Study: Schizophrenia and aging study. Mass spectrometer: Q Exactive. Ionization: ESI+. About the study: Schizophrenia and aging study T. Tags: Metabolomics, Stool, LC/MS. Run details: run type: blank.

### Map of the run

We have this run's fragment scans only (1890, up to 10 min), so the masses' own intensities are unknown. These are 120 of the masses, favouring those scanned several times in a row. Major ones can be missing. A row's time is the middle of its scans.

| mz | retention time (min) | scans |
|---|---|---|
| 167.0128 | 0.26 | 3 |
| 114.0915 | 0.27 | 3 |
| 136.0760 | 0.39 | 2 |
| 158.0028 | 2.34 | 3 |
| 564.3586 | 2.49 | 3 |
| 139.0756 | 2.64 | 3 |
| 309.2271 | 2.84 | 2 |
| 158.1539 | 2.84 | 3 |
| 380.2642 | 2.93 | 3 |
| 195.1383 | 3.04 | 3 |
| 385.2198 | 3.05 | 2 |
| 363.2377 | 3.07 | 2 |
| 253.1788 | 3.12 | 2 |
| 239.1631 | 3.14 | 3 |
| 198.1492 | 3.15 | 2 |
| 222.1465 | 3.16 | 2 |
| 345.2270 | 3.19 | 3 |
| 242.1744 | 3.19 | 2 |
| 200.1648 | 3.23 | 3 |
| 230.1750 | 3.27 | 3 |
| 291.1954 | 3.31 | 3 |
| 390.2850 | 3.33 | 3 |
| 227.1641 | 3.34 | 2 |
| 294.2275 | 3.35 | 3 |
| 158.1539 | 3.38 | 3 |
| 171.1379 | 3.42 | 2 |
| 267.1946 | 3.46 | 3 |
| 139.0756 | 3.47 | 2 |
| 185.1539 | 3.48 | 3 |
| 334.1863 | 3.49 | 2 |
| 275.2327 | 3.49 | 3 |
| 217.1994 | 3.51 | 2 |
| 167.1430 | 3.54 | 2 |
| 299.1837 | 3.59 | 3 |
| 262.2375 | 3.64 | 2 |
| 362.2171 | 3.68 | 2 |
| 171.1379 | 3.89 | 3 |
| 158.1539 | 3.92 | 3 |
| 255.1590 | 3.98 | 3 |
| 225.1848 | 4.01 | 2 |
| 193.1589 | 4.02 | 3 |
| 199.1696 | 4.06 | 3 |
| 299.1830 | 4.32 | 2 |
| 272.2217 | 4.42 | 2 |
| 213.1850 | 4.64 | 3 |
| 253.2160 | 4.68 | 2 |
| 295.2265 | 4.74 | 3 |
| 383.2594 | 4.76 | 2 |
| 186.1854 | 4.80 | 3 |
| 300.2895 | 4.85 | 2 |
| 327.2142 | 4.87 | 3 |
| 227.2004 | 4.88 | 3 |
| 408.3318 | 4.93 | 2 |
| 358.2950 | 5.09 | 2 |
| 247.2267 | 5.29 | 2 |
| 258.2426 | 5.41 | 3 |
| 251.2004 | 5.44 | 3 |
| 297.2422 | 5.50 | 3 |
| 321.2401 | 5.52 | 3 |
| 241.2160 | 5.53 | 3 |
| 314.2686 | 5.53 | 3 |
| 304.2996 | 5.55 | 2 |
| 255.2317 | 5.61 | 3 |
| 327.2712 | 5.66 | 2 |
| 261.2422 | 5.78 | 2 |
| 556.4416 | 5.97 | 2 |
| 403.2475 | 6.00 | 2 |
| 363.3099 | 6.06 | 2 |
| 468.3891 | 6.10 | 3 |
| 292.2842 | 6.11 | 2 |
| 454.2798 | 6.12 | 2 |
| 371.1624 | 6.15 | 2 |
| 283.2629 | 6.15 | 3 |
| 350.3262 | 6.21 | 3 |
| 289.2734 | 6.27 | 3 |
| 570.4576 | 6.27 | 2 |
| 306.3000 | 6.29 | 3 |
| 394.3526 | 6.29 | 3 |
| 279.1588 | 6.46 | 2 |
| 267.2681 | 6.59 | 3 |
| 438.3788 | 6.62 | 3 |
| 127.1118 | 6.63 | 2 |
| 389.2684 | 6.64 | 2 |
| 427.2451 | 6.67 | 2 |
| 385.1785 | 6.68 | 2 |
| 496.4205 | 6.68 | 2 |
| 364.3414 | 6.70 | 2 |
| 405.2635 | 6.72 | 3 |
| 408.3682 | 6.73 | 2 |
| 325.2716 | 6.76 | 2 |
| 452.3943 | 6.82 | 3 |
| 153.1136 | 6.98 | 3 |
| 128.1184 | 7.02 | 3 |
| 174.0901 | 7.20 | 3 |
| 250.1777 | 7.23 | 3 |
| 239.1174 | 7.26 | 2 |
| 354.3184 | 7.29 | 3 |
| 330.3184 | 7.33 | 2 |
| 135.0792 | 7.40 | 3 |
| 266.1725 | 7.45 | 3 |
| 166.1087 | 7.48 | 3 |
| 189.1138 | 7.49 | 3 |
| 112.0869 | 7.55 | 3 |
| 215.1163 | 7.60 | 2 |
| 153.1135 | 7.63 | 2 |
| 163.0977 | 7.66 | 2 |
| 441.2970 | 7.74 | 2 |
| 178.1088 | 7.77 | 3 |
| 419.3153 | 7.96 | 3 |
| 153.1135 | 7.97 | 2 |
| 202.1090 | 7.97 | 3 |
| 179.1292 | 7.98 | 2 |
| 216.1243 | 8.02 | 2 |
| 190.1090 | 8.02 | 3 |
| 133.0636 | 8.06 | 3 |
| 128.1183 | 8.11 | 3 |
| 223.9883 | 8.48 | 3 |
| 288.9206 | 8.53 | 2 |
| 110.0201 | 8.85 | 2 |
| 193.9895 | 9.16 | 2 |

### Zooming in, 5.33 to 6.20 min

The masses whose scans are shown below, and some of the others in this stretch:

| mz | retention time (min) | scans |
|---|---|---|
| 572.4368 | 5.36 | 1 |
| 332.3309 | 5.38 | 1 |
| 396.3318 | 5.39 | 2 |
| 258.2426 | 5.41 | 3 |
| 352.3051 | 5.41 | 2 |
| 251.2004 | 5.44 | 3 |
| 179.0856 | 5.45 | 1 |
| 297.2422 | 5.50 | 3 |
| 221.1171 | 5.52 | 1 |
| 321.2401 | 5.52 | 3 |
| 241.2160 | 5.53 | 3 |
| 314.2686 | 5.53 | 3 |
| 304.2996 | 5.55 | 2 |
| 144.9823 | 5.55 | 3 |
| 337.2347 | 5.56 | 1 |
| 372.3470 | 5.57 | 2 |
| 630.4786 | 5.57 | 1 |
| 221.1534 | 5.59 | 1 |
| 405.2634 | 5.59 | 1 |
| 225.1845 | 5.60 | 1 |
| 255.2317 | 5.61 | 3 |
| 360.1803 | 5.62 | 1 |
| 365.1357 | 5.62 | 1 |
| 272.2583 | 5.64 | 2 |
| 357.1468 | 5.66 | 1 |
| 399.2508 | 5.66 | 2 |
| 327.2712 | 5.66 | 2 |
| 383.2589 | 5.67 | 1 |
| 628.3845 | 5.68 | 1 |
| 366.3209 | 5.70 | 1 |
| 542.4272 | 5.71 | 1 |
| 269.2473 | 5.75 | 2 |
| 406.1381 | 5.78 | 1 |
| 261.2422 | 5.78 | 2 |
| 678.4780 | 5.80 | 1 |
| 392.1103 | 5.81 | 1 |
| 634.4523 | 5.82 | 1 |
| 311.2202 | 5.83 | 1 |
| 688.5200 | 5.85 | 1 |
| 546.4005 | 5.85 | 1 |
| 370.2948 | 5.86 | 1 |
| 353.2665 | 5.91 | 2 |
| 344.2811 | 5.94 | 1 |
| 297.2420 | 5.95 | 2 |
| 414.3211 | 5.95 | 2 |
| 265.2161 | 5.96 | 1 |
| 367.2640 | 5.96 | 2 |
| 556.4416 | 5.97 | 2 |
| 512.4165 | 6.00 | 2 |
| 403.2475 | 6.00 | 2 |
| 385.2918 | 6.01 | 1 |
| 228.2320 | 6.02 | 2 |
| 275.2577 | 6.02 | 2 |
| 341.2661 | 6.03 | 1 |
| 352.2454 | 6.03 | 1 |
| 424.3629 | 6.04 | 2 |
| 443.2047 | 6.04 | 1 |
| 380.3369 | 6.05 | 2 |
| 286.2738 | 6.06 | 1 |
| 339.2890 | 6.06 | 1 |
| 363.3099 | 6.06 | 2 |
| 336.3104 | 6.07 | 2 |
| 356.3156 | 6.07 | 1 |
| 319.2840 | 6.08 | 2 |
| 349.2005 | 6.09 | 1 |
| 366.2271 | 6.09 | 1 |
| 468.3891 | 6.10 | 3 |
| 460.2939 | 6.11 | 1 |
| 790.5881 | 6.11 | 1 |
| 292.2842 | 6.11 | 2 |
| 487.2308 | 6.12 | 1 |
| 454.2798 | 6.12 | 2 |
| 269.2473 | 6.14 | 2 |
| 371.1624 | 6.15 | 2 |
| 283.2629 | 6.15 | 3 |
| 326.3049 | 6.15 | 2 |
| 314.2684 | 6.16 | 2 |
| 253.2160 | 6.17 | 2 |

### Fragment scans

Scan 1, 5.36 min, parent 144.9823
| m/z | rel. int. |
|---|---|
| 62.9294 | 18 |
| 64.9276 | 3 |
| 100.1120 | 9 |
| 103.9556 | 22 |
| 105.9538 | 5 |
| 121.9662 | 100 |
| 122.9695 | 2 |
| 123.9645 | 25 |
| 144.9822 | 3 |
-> Reads as inorganic or metal-containing ion. Estimated probability 0.80.

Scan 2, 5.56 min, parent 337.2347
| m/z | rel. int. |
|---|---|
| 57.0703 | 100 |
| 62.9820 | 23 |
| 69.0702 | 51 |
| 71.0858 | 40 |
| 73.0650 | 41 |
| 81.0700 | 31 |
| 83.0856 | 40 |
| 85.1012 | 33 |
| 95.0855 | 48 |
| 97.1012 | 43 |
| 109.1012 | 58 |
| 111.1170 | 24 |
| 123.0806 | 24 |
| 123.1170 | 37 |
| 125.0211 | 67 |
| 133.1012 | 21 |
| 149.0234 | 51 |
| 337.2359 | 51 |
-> Tentative composition C18H34NaO4+. Another ion of the same compound would help confirm this. Estimated probability 0.69.
Peaks:
  57.0703 = C4H9+
  69.0702 = C5H9+
  71.0858 = C5H11+
  73.0650 = C4H9O+
  81.0700 = C6H9+
  83.0856 = C6H11+
  85.1012 = C6H13+
  95.0855 = C7H11+
  97.1012 = C7H13+
  109.1012 = C8H13+
  111.1170 = C8H15+
  125.0211 = C4H6NaO3+
  133.1012 = C10H13+
  337.2359 = C18H34NaO4+ precursor

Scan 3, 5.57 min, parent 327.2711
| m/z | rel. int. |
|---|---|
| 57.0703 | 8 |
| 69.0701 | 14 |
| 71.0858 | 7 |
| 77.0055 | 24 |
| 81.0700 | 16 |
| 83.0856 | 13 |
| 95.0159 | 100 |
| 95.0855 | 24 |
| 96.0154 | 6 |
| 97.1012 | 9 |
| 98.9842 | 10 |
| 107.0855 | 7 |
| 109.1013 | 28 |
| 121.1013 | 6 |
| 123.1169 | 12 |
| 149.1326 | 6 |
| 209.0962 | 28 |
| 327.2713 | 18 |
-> Fragments with one fitting formula: 109.1013 C8H13+, 107.0855 C8H11+, 97.1012 C7H13+, 95.0855 C7H11+, 83.0856 C6H11+, 81.0700 C6H9+, 71.0858 C5H11+, 69.0701 C5H9+, 57.0703 C4H9+. Formula: undetermined. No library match.

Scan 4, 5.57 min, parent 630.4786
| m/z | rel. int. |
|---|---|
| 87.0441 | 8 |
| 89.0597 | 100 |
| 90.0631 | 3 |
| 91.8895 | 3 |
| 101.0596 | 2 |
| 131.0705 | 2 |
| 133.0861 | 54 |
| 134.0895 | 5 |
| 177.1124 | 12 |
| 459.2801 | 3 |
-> [M+NH4]+ of C31H64O11; a weak lead is CCCCCCCCCCCOCCOCCOCCOCCOCCOCCOCCOCCOCCOCCO or something close to it. Estimated probability 0.58. Class: Organooxygen compounds.
Peaks:
  87.0441 = C4H7O2+
  89.0597 = C4H9O2+
  133.0861 = C6H13O3+
  177.1124 = C8H17O4+

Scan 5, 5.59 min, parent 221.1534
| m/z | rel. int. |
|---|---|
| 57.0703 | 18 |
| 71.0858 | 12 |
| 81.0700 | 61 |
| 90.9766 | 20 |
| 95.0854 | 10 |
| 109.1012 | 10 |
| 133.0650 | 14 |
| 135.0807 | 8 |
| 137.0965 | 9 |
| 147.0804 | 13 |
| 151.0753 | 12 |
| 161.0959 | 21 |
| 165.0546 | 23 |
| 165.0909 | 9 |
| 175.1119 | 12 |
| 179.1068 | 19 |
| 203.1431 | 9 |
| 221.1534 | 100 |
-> [M+H]+ of C14H20O2, probably 1-(4-ethoxyphenyl)-4-methylpentan-1-one, CCOc1ccc(C(=O)CCC(C)C)cc1. Estimated probability 0.70. Class: Organooxygen compounds.
Structure candidates for C14H20O2 [M+H]+, most likely first:
  1-(4-ethoxyphenyl)-4-methylpentan-1-one, CCOc1ccc(C(=O)CCC(C)C)cc1, p=70%
  something else, p=30%
Peaks:
  57.0703 = C4H9+ (*CC(C)C)
  71.0858 = C5H11+ (*CCC(C)C)
  81.0700 = C6H9+ (C8H12O2 lost)
  95.0854 = C7H11+ (C7H10O2 lost)
  109.1012 = C8H13+ (C6H8O2 lost)
  133.0650 = C9H9O+ (C5H12O lost)
  135.0807 = C9H11O+ (C5H10O lost)
  137.0965 = C9H13O+ (C5H8O lost)
  147.0804 = C10H11O+ (C4H10O lost)
  151.0753 = C9H11O2+ (*C(=O)c1ccc(OCC)cc1)
  161.0959 = C11H13O+ (C3H8O lost)
  165.0909 = C10H13O2+ (*CC(=O)c1ccc(OCC)cc1)
  175.1119 = C12H15O+ (C2H6O lost)
  179.1068 = C11H15O2+ (C3H6 lost)
  203.1431 = C14H19O+ (H2O lost)
  221.1534 = C14H21O2+ precursor

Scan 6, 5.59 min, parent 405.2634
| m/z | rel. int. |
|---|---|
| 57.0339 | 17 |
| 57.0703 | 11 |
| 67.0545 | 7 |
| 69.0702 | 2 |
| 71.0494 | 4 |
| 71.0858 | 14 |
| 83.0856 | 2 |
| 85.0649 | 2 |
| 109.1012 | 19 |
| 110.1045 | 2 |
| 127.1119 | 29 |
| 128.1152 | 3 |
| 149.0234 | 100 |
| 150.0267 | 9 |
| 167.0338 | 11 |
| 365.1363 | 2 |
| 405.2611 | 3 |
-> Likely formula C24H36O5 ([M+H]+, ion C24H37O5+). Estimated probability 0.70.
Peaks:
  57.0339 = C3H5O+
  57.0703 = C4H9+
  67.0545 = C5H7+
  71.0858 = C5H11+
  109.1012 = C8H13+
  127.1119 = C8H15O+
  149.0234 = C8H5O3+
  167.0338 = C8H7O4+
  405.2611 = C24H37O5+ precursor

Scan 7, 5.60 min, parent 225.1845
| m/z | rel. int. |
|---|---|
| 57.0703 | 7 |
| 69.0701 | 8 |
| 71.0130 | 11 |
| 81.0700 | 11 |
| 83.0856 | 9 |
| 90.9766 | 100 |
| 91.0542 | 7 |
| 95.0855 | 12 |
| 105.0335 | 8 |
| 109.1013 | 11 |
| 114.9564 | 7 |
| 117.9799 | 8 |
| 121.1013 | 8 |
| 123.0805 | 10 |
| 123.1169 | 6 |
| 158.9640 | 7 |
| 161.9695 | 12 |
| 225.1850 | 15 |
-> Tentative composition C14H25O2+. Much of the strong signal is not assigned to this ion.

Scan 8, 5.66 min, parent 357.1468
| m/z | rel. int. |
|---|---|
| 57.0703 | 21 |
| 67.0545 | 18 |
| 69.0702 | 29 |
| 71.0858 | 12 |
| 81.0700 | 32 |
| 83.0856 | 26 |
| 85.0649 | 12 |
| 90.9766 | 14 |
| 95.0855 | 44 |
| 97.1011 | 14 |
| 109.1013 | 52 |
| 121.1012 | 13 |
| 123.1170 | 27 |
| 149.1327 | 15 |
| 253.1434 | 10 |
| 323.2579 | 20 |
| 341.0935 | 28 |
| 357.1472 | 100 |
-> Fragments with one fitting formula: 149.1327 C11H17+, 109.1013 C8H13+, 97.1011 C7H13+, 95.0855 C7H11+, 85.0649 C5H9O+, 83.0856 C6H11+, 81.0700 C6H9+, 71.0858 C5H11+, 69.0702 C5H9+, 67.0545 C5H7+, 57.0703 C4H9+. Formula: undetermined. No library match.

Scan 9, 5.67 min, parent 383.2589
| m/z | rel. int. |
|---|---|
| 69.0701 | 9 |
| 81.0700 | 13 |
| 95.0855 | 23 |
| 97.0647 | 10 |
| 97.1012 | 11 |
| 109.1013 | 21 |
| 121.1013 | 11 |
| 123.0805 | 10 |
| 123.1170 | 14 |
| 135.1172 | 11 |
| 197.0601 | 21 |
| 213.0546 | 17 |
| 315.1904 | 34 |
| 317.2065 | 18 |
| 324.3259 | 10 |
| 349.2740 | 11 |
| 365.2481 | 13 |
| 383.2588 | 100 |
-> Mass differences fit H2O to 365.2481. Fragments with one fitting formula: 135.1172 C10H15+, 109.1013 C8H13+, 97.1012 C7H13+, 97.0647 C6H9O+, 95.0855 C7H11+, 81.0700 C6H9+, 69.0701 C5H9+. Formula: undetermined. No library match.

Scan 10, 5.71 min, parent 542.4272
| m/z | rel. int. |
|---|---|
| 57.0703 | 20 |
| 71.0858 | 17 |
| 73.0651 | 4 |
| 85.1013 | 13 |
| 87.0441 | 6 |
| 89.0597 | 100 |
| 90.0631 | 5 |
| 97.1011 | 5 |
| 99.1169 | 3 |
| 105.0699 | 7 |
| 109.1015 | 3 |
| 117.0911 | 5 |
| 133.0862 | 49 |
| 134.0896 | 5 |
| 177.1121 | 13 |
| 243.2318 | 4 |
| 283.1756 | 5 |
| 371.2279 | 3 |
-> [M+NH4]+ of C27H56O9; a weak lead is CCCCCCCCCCCOCCOCCOCCOCCOCCOCCOCCOCCO or something close to it. Estimated probability 0.51.
Structure candidates for C27H56O9 [M+NH4]+, most likely first:
  CCCCCCCCCCCOCCOCCOCCOCCOCCOCCOCCOCCO, p=42%
  something else, p=58%
Peaks:
  57.0703 = C4H9+
  71.0858 = C5H11+
  85.1013 = C6H13+
  87.0441 = C4H7O2+
  89.0597 = C4H9O2+
  97.1011 = C7H13+
  105.0699 = C8H9+
  117.0911 = C6H13O2+
  133.0862 = C6H13O3+
  177.1121 = C8H17O4+
  243.2318 = C15H31O2+
  283.1756 = C12H27O7+

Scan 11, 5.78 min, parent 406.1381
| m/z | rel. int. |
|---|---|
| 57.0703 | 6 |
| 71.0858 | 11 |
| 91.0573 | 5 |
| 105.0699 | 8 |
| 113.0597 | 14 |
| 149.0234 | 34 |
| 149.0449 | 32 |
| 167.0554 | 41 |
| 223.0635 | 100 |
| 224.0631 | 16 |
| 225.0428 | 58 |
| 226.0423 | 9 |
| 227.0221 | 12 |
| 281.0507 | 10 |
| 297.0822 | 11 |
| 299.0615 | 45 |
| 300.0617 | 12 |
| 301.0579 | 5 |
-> Reads as siloxane background ion. Estimated probability 0.95.

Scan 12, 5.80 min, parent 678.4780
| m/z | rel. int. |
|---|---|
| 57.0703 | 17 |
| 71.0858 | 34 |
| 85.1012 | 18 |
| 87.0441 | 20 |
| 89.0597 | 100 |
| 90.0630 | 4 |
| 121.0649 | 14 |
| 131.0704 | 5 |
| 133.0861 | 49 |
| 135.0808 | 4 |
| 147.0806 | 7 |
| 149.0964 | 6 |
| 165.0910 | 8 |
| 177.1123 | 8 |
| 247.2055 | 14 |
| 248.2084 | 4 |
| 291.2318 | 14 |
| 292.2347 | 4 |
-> [M+NH4]+ of C35H64O11; a weak lead is CCCCCCCCCc1ccc(OCCOCCOCCOCCOCCOCCOCCOCCOCCOCCO)cc1 or something close to it. Estimated probability 0.52.
Structure candidates for C35H64O11 [M+NH4]+, most likely first:
  CCCCCCCCCc1ccc(OCCOCCOCCOCCOCCOCCOCCOCCOCCOCCO)cc1, p=17%
  CCCCCCC(C)(C)c1ccc(OCCOCCOCCOCCOCCOCCOCCOCCOCCOCCO)cc1, p=14%
  CC(C)CC(C)CC(C)c1ccc(OCCOCCOCCOCCOCCOCCOCCOCCOCCOCCO)cc1, p=6%
  something else, p=63%
Peaks:
  57.0703 = C4H9+
  71.0858 = C5H11+
  85.1012 = C6H13+
  87.0441 = C4H7O2+
  89.0597 = C4H9O2+
  121.0649 = C8H9O+
  131.0704 = C6H11O3+
  133.0861 = C6H13O3+
  135.0808 = C9H11O+
  147.0806 = C10H11O+
  149.0964 = C10H13O+
  165.0910 = C10H13O2+
  177.1123 = C8H17O4+
  247.2055 = C17H27O+
  291.2318 = C19H31O2+

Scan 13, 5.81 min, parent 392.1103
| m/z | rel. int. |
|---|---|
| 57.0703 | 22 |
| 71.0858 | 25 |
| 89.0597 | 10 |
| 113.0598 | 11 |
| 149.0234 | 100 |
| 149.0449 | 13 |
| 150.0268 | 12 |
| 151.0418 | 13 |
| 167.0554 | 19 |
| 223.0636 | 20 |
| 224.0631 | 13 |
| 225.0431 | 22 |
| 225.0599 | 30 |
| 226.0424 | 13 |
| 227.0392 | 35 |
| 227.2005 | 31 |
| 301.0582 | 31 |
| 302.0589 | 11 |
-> Fragments with one fitting formula: 149.0449 C5H9O5+, 113.0598 C6H9O2+, 89.0597 C4H9O2+, 71.0858 C5H11+, 57.0703 C4H9+. Formula: undetermined. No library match.

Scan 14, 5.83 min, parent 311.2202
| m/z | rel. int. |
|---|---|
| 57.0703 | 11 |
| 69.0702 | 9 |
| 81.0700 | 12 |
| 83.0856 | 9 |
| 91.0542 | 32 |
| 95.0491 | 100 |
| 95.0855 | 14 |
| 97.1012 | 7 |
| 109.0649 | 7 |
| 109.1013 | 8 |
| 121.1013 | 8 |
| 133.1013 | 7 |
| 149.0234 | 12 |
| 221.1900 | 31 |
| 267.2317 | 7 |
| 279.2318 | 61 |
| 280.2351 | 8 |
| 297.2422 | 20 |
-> Fragments with one fitting formula: 133.1013 C10H13+, 109.1013 C8H13+, 109.0649 C7H9O+, 97.1012 C7H13+, 95.0855 C7H11+, 95.0491 C6H7O+, 91.0542 C7H7+, 83.0856 C6H11+, 81.0700 C6H9+, 69.0702 C5H9+, 57.0703 C4H9+. Possible markers: 91.0542 (benzyl or tropylium). Formula: undetermined. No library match. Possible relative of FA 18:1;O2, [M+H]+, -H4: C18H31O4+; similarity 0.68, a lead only.

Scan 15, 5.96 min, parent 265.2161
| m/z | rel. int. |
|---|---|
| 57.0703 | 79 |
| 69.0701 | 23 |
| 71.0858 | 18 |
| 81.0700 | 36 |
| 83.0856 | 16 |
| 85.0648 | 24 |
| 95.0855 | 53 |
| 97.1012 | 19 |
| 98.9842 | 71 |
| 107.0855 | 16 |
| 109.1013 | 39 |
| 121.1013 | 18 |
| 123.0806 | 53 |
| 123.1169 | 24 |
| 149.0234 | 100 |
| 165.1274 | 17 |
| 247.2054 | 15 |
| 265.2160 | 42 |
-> Ion formula C17H29O2+; adduct and structure open. Estimated probability 1.00.
Peaks:
  57.0703 = C4H9+
  69.0701 = C5H9+ (C12H20O2 lost)
  71.0858 = C5H11+ (C12H18O2 lost)
  81.0700 = C6H9+ (C11H20O2 lost)
  83.0856 = C6H11+ (C11H18O2 lost)
  85.0648 = C5H9O+ (C12H20O lost)
  95.0855 = C7H11+ (C10H18O2 lost)
  97.1012 = C7H13+ (C10H16O2 lost)
  107.0855 = C8H11+ (C9H18O2 lost)
  109.1013 = C8H13+ (C9H16O2 lost)
  165.1274 = C11H17O+ (C6H12O lost)
  247.2054 = C17H27O+ (H2O lost)
  265.2160 = C17H29O2+ precursor

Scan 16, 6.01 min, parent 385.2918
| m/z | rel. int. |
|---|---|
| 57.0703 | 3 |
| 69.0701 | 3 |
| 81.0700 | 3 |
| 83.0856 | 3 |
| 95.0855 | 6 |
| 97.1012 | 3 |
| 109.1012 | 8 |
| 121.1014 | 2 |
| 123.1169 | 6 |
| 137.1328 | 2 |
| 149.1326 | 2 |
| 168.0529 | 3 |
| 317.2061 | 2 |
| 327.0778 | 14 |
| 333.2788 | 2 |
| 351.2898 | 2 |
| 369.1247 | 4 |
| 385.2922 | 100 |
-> Ion formula C20H42NaO5+; adduct and structure open. Another ion of the same compound would help confirm this. Estimated probability 0.91.
Peaks:
  57.0703 = C4H9+
  69.0701 = C5H9+
  81.0700 = C6H9+
  83.0856 = C6H11+
  95.0855 = C7H11+
  97.1012 = C7H13+
  109.1012 = C8H13+
  137.1328 = C10H17+
  149.1326 = C11H17+
  385.2922 = C20H42NaO5+ precursor

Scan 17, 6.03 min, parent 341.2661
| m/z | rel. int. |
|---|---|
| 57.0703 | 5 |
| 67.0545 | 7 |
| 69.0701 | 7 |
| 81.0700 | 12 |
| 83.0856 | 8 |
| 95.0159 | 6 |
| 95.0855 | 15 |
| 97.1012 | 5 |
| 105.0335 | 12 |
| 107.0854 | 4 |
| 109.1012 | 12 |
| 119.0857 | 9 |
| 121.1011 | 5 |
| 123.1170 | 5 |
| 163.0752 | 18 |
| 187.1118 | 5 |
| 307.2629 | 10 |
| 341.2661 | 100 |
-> Ion formula C18H38NaO4+; adduct and structure open. Estimated probability 0.96. Class: Organooxygen compounds. Another ion of the same compound would help confirm this.
Peaks:
  57.0703 = C4H9+
  67.0545 = C5H7+
  69.0701 = C5H9+
  81.0700 = C6H9+
  83.0856 = C6H11+
  95.0855 = C7H11+
  97.1012 = C7H13+
  107.0854 = C8H11+
  109.1012 = C8H13+
  119.0857 = C9H11+
  341.2661 = C18H38NaO4+ precursor

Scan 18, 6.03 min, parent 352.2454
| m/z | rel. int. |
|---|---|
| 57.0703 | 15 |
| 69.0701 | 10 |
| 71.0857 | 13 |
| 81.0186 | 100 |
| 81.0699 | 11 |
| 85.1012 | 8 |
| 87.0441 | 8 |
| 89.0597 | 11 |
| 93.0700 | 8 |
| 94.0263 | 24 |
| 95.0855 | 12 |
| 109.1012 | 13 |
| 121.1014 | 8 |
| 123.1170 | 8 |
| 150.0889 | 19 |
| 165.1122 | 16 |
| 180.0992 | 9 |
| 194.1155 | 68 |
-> Likely formula C18H35NO4 ([M+Na]+, ion C18H35NNaO4+). Estimated probability 0.71.
Structure candidates for C18H35NO4 [M+Na]+, most likely first:
  CCCCCCCCC1OOC(CCCCCCCC(N)=O)O1 (in silico), p=18%
  something else, p=82%
Peaks:
  57.0703 = C4H9+
  69.0701 = C5H9+
  71.0857 = C5H11+
  81.0699 = C6H9+
  85.1012 = C6H13+
  87.0441 = C4H7O2+
  93.0700 = C7H9+
  94.0263 = C3H5NNaO+
  95.0855 = C7H11+
  109.1012 = C8H13+
  150.0889 = C7H13NNaO+
  165.1122 = C7H17O4+ (C11H18NNa lost)
  180.0992 = C8H15NNaO2+ (C10H20O2 lost)
  194.1155 = C9H17NNaO2+ (C9H18O2 lost)

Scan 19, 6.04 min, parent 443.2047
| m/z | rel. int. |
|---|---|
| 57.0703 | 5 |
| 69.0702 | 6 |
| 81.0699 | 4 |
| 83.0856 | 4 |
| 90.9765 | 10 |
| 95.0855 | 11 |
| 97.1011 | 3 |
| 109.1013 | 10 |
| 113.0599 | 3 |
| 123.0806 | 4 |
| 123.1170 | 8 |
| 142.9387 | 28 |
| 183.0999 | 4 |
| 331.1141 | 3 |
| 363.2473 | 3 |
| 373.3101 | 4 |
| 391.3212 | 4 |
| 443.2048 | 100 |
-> Mass differences fit SO3 to 363.2473. Fragments with one fitting formula: 113.0599 C6H9O2+, 109.1013 C8H13+, 97.1011 C7H13+, 95.0855 C7H11+, 83.0856 C6H11+, 81.0699 C6H9+, 69.0702 C5H9+, 57.0703 C4H9+. Formula: undetermined. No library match.

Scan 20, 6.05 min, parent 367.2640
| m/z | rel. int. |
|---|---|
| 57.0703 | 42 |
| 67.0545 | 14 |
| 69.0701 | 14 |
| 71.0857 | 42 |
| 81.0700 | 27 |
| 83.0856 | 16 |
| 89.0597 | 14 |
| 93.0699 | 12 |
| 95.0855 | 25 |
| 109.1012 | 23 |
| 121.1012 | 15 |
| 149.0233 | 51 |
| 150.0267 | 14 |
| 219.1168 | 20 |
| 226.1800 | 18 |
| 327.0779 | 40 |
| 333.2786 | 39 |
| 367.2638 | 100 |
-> Fragments with one fitting formula: 109.1012 C8H13+, 95.0855 C7H11+, 93.0699 C7H9+, 89.0597 C4H9O2+, 83.0856 C6H11+, 81.0700 C6H9+, 71.0857 C5H11+, 69.0701 C5H9+, 67.0545 C5H7+, 57.0703 C4H9+. Possible markers: 89.0597 (polyethylene glycol unit). Formula: undetermined. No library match.

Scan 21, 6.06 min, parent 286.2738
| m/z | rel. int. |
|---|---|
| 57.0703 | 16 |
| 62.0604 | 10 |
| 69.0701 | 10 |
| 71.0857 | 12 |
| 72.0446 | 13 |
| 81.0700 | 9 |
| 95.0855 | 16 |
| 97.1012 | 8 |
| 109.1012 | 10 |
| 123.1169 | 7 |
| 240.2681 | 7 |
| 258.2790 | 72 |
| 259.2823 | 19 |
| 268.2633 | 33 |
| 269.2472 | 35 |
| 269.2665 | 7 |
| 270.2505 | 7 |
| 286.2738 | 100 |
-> Ion formula C17H36NO2+; adduct and structure open. Estimated probability 1.00.
Peaks:
  57.0703 = C4H9+
  62.0604 = C2H8NO+
  69.0701 = C5H9+
  71.0857 = C5H11+
  72.0446 = C3H6NO+
  81.0700 = C6H9+
  95.0855 = C7H11+
  97.1012 = C7H13+ (C10H23NO2 lost)
  109.1012 = C8H13+
  240.2681 = C16H34N+ (CH2O2 lost)
  258.2790 = C16H36NO+ (CO lost)
  268.2633 = C17H34NO+ (H2O lost)
  269.2472 = C17H33O2+ (NH3 lost)
  286.2738 = C17H36NO2+ precursor

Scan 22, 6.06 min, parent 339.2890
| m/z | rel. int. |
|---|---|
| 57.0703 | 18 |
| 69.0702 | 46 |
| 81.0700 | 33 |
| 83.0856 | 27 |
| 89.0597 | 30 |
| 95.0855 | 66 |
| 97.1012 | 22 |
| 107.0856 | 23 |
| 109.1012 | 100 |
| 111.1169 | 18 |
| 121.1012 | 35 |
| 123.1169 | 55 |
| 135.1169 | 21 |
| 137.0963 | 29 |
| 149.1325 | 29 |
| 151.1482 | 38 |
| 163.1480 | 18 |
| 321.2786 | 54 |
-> Ion formula C21H39O3+; adduct and structure open. Possibly formed in the source. Estimated probability 0.99.
Peaks:
  57.0703 = C4H9+
  69.0702 = C5H9+
  81.0700 = C6H9+
  83.0856 = C6H11+
  95.0855 = C7H11+
  97.1012 = C7H13+
  107.0856 = C8H11+
  109.1012 = C8H13+
  111.1169 = C8H15+
  135.1169 = C10H15+
  137.0963 = C9H13O+
  149.1325 = C11H17+ (C10H22O3 lost)
  151.1482 = C11H19+ (C10H20O3 lost)
  163.1480 = C12H19+ (C9H20O3 lost)
  321.2786 = C21H37O2+ (H2O lost)

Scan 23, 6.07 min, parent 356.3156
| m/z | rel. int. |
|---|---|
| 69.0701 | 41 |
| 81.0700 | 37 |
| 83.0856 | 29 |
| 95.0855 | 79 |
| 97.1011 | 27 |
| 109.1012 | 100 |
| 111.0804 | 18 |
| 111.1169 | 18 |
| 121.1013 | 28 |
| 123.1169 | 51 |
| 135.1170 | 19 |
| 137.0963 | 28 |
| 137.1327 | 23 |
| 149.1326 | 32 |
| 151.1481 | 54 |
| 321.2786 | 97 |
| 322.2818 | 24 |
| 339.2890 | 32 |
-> Likely formula C21H38O3 ([M+NH4]+, ion C21H42NO3+). Estimated probability 0.96.
Peaks:
  69.0701 = C5H9+
  81.0700 = C6H9+
  83.0856 = C6H11+
  95.0855 = C7H11+
  97.1011 = C7H13+
  109.1012 = C8H13+
  111.0804 = C7H11O+
  111.1169 = C8H15+
  135.1170 = C10H15+
  137.0963 = C9H13O+
  137.1327 = C10H17+
  149.1326 = C11H17+
  151.1481 = C11H19+
  321.2786 = C21H37O2+ (H2O + NH3 lost)
  339.2890 = C21H39O3+ (NH3 lost)

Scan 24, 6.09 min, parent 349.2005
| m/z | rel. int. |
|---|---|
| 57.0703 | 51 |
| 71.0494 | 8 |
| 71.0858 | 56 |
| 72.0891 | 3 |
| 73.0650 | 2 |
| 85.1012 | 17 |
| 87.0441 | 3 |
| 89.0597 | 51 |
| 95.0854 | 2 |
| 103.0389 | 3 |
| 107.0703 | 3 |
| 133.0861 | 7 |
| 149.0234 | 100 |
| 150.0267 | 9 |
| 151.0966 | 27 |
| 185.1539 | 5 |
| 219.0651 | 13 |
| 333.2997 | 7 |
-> Likely formula C20H28O5 ([M+H]+, ion C20H29O5+). Estimated probability 0.97. Class: Benzene and substituted derivatives.
Peaks:
  57.0703 = C4H9+
  71.0494 = C4H7O+
  71.0858 = C5H11+
  85.1012 = C6H13+
  149.0234 = C8H5O3+
  151.0966 = C6H15O4+ (C14H14O lost)
  185.1539 = C11H21O2+ (C9H8O3 lost)
  219.0651 = C12H11O4+ (C8H18O lost)

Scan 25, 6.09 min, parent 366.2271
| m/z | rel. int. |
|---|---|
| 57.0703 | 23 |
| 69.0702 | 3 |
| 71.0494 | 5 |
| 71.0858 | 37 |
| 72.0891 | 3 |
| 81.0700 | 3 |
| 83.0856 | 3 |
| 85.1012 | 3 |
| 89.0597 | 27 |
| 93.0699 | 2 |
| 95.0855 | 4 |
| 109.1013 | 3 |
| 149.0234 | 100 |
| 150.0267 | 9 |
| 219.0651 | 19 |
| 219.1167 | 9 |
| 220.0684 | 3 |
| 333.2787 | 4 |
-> Elutes with scan 24, and together they fit one molecule, C20H28O5, as [M+H]+ there and [M+NH4]+ here. The ion is then C20H32NO5+.
Peaks:
  57.0703 = C4H9+
  71.0494 = C4H7O+
  71.0858 = C5H11+
  149.0234 = C8H5O3+
  219.1167 = C17H15+

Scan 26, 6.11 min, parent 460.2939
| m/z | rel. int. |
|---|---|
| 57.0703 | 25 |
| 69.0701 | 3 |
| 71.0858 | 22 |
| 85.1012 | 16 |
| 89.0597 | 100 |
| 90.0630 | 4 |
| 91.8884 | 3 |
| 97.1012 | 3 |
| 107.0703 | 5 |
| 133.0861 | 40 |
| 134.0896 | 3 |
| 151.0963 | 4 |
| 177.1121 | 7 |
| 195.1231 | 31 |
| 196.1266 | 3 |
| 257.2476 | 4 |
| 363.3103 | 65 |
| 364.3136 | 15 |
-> [M+NH4]+ of C20H42O8S; a weak lead is CCCCCCCCCCCCOCCOCCOCCOCCOS(=O)(=O)O or something close to it. Estimated probability 0.56. Class: Organic sulfuric acids and derivatives.
Peaks:
  57.0703 = C4H9+
  71.0858 = C5H11+
  85.1012 = C6H13+
  89.0597 = C4H9O2+
  107.0703 = C4H11O3+
  133.0861 = C6H13O3+
  151.0963 = C6H15O4+
  177.1121 = C8H17O4+
  195.1231 = C8H19O5+
  363.3103 = C20H43O5+ (H3NO3S lost)

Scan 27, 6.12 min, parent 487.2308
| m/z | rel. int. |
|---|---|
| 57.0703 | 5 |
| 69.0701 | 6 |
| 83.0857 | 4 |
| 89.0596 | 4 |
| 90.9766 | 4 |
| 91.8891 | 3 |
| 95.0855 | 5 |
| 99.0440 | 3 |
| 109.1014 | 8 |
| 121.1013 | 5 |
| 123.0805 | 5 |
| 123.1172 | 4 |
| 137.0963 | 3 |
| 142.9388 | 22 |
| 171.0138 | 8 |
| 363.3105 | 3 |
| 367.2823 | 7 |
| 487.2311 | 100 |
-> Appears at about the same time as scan 26, and the two masses fit one molecule, C20H42O8S, as [M+NH4]+ there and [M+2Na-H]+ here. From this scan alone: Fragments with one fitting formula: 137.0963 C9H13O+, 109.1014 C8H13+, 99.0440 C5H7O2+, 95.0855 C7H11+, 89.0596 C4H9O2+, 83.0857 C6H11+, 69.0701 C5H9+, 57.0703 C4H9+. Possible markers: 89.0596 (polyethylene glycol unit). Formula: undetermined. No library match.

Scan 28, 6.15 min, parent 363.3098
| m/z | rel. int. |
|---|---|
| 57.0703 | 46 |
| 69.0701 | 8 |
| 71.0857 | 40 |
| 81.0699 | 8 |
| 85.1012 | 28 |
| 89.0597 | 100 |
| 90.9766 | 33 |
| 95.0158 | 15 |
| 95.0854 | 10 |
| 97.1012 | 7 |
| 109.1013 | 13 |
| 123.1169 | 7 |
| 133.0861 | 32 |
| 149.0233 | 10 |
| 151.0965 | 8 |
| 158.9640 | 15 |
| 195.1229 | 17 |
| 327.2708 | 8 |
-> [M+H]+ of C20H42O5. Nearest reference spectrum 3,6,9,12-Tetraoxatetracosan-1-ol, O(CCOCCO)CCOCCOCCCCCCCCCCCC; the fit is partial, so an isomer is as likely. Branching and double-bond position are not determined by this spectrum.
Peaks:
  57.0703 = C4H9+
  69.0701 = C5H9+
  71.0857 = C5H11+
  85.1012 = C6H13+
  97.1012 = C7H13+
  151.0965 = C6H15O4+
  195.1229 = C8H19O5+ (C12H24 lost)

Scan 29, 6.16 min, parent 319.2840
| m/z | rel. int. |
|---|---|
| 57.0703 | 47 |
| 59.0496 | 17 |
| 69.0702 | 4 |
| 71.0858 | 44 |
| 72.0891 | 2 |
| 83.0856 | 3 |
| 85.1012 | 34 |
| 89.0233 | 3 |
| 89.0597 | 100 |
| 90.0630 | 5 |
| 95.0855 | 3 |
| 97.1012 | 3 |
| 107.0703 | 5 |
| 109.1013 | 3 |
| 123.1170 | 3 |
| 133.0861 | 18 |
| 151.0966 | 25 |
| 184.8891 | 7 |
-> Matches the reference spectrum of Triethylene Glycol Monododecyl Ether. Formula C18H38O4, ion [M+H]+, structure CCCCCCCCCCCCOCCOCCOCCO. Chain, branch and double-bond positions are not determined.
Peaks:
  57.0703 = C4H9+
  71.0858 = C5H11+
  85.1012 = C6H13+
  97.1012 = C7H13+
  107.0703 = C4H11O3+
  151.0966 = C6H15O4+ (C12H24 lost)

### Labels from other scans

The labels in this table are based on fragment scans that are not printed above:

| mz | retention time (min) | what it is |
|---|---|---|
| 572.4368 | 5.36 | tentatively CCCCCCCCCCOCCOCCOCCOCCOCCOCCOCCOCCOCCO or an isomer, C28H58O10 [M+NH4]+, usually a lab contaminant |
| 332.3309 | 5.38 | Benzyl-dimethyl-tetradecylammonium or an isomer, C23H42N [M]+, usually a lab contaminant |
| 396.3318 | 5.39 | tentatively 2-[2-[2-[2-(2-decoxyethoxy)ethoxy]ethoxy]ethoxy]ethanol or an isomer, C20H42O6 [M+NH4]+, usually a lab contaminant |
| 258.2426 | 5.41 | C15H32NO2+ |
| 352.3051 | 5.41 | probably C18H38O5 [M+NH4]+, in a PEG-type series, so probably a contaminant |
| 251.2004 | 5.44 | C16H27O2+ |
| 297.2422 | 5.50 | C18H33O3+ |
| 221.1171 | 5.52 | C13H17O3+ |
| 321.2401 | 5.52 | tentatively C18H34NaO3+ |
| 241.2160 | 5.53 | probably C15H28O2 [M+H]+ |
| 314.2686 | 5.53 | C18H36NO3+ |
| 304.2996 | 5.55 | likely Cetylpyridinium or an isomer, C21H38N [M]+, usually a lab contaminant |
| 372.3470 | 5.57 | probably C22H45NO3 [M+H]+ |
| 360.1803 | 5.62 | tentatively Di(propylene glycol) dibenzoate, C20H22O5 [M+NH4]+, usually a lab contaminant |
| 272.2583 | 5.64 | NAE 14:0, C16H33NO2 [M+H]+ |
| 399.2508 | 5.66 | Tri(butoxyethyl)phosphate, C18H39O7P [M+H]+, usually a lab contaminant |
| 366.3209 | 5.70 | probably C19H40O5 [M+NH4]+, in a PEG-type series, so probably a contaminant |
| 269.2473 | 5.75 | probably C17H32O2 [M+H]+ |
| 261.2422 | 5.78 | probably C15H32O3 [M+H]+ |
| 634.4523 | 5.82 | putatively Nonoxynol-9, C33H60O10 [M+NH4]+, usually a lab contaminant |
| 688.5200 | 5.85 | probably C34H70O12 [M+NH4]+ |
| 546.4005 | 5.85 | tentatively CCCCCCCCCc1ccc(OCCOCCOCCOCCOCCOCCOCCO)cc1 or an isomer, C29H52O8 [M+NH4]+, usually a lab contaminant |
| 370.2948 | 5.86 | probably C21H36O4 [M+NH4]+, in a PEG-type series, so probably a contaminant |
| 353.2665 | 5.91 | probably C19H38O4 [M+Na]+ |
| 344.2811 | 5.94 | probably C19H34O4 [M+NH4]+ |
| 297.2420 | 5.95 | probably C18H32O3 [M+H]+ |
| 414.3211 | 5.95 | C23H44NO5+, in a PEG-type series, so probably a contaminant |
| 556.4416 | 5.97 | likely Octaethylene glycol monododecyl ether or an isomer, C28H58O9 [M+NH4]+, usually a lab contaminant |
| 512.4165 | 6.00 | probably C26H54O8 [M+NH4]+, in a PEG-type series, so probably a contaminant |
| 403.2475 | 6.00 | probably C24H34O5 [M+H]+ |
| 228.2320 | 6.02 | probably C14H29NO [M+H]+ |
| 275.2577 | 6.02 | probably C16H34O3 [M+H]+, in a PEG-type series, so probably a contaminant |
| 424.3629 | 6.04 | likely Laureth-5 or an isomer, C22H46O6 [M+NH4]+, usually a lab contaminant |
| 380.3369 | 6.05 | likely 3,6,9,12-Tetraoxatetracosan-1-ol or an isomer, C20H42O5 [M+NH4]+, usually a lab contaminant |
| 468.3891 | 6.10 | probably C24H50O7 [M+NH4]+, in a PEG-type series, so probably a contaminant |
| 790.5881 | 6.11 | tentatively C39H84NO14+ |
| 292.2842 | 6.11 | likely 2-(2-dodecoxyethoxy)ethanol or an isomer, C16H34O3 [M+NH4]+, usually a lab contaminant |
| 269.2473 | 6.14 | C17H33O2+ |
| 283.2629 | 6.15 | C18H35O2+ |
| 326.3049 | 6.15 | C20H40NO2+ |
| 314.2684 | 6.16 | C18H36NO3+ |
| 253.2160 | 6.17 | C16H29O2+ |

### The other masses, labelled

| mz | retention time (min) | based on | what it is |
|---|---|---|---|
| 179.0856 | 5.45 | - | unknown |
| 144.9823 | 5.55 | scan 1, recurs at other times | probably an inorganic or metal-containing ion (perhaps background, or a peak's tail) |
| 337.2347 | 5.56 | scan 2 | tentatively C18H34NaO4+ |
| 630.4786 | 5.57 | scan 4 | tentatively CCCCCCCCCCCOCCOCCOCCOCCOCCOCCOCCOCCOCCOCCO or an isomer, C31H64O11 [M+NH4]+, usually a lab contaminant |
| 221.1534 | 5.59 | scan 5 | likely 1-(4-ethoxyphenyl)-4-methylpentan-1-one, C14H20O2 [M+H]+ |
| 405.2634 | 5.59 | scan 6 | probably C24H36O5 [M+H]+ |
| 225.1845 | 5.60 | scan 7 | tentatively C14H25O2+ (the spectrum may be mixed) |
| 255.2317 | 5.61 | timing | probably [M+H-NH3]+ of the molecule that gives 272.2583 (NAE 14:0) |
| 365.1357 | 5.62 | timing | probably [M+Na]+ of the molecule that gives 360.1803 (tentatively Di(propylene glycol) dibenzoate), usually a lab contaminant |
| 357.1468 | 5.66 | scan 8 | unknown |
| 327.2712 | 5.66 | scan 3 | unknown |
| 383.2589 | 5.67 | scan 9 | unknown |
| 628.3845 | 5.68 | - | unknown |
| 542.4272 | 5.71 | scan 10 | tentatively CCCCCCCCCCCOCCOCCOCCOCCOCCOCCOCCOCCO or an isomer, C27H56O9 [M+NH4]+, usually a lab contaminant |
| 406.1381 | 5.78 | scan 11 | probably a siloxane background ion |
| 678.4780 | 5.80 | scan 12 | tentatively CCCCCCCCCc1ccc(OCCOCCOCCOCCOCCOCCOCCOCCOCCOCCO)cc1 or an isomer, C35H64O11 [M+NH4]+, usually a lab contaminant |
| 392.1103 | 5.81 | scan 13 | unknown |
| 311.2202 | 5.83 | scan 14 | unknown |
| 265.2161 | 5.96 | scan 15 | C17H29O2+ |
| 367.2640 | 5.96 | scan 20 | unknown |
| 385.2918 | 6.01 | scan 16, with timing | probably [M+Na]+ of the molecule that gives 380.3369 (likely 3,6,9,12-Tetraoxatetracosan-1-ol or an isomer), usually a lab contaminant |
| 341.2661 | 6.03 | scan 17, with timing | probably [M+Na]+ of the molecule that gives 319.2840 (putatively Triethylene Glycol Monododecyl Ether or an isomer), usually a lab contaminant |
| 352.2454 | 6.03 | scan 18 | probably C18H35NO4 [M+Na]+ |
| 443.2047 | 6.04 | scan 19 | unknown |
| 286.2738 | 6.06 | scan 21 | C17H36NO2+ |
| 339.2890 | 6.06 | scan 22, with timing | probably [M+H]+ of the molecule that gives 356.3156 (C21H38O3) |
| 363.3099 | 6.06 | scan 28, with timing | probably [M+H]+ of the molecule that gives 380.3369 (likely 3,6,9,12-Tetraoxatetracosan-1-ol or an isomer), usually a lab contaminant |
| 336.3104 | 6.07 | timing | probably [M+NH4]+ of the molecule that gives 319.2840 (putatively Triethylene Glycol Monododecyl Ether or an isomer), usually a lab contaminant |
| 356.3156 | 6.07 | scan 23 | probably C21H38O3 [M+NH4]+ |
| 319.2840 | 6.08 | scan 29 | putatively Triethylene Glycol Monododecyl Ether or an isomer, C18H38O4 [M+H]+, usually a lab contaminant |
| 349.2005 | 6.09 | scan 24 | probably C20H28O5 [M+H]+ |
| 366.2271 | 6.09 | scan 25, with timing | probably [M+NH4]+ of the molecule that gives 349.2005 (C20H28O5) |
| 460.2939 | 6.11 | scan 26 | tentatively CCCCCCCCCCCCOCCOCCOCCOCCOS(=O)(=O)O or an isomer, C20H42O8S [M+NH4]+, usually a lab contaminant |
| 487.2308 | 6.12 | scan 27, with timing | probably [M+2Na-H]+ of the molecule that gives 460.2939 (tentatively CCCCCCCCCCCCOCCOCCOCCOCCOS(=O)(=O)O or an isomer), usually a lab contaminant |
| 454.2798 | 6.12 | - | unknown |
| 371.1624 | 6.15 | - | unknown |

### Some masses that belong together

- At 5.62 min, 2 masses probably come from one molecule, tentatively Di(propylene glycol) dibenzoate (C20H22O5), usually a lab contaminant: 360.1803 [M+NH4]+ and 365.1357 [M+Na]+.
- At 5.64 min, 2 masses probably come from one molecule, NAE 14:0 (C16H33NO2): 272.2583 [M+H]+ and 255.2317 [M+H-NH3]+.
- At 6.05 min, 3 masses probably come from one molecule, likely 3,6,9,12-Tetraoxatetracosan-1-ol or an isomer (C20H42O5), usually a lab contaminant: 380.3369 [M+NH4]+, 363.3099 [M+H]+ and 385.2918 [M+Na]+.
- At 6.07 min, 2 masses probably come from one molecule, C21H38O3: 356.3156 [M+NH4]+ and 339.2890 [M+H]+.
- At 6.08 min, 3 masses probably come from one molecule, putatively Triethylene Glycol Monododecyl Ether or an isomer (C18H38O4), usually a lab contaminant: 319.2840 [M+H]+, 341.2661 [M+Na]+ and 336.3104 [M+NH4]+.
- At 6.09 min, 2 masses probably come from one molecule, C20H28O5: 349.2005 [M+H]+ and 366.2271 [M+NH4]+.
- At 6.11 min, 2 masses probably come from one molecule, tentatively CCCCCCCCCCCCOCCOCCOCCOCCOS(=O)(=O)O or an isomer (C20H42O8S), usually a lab contaminant: 460.2939 [M+NH4]+ and 487.2308 [M+2Na-H]+.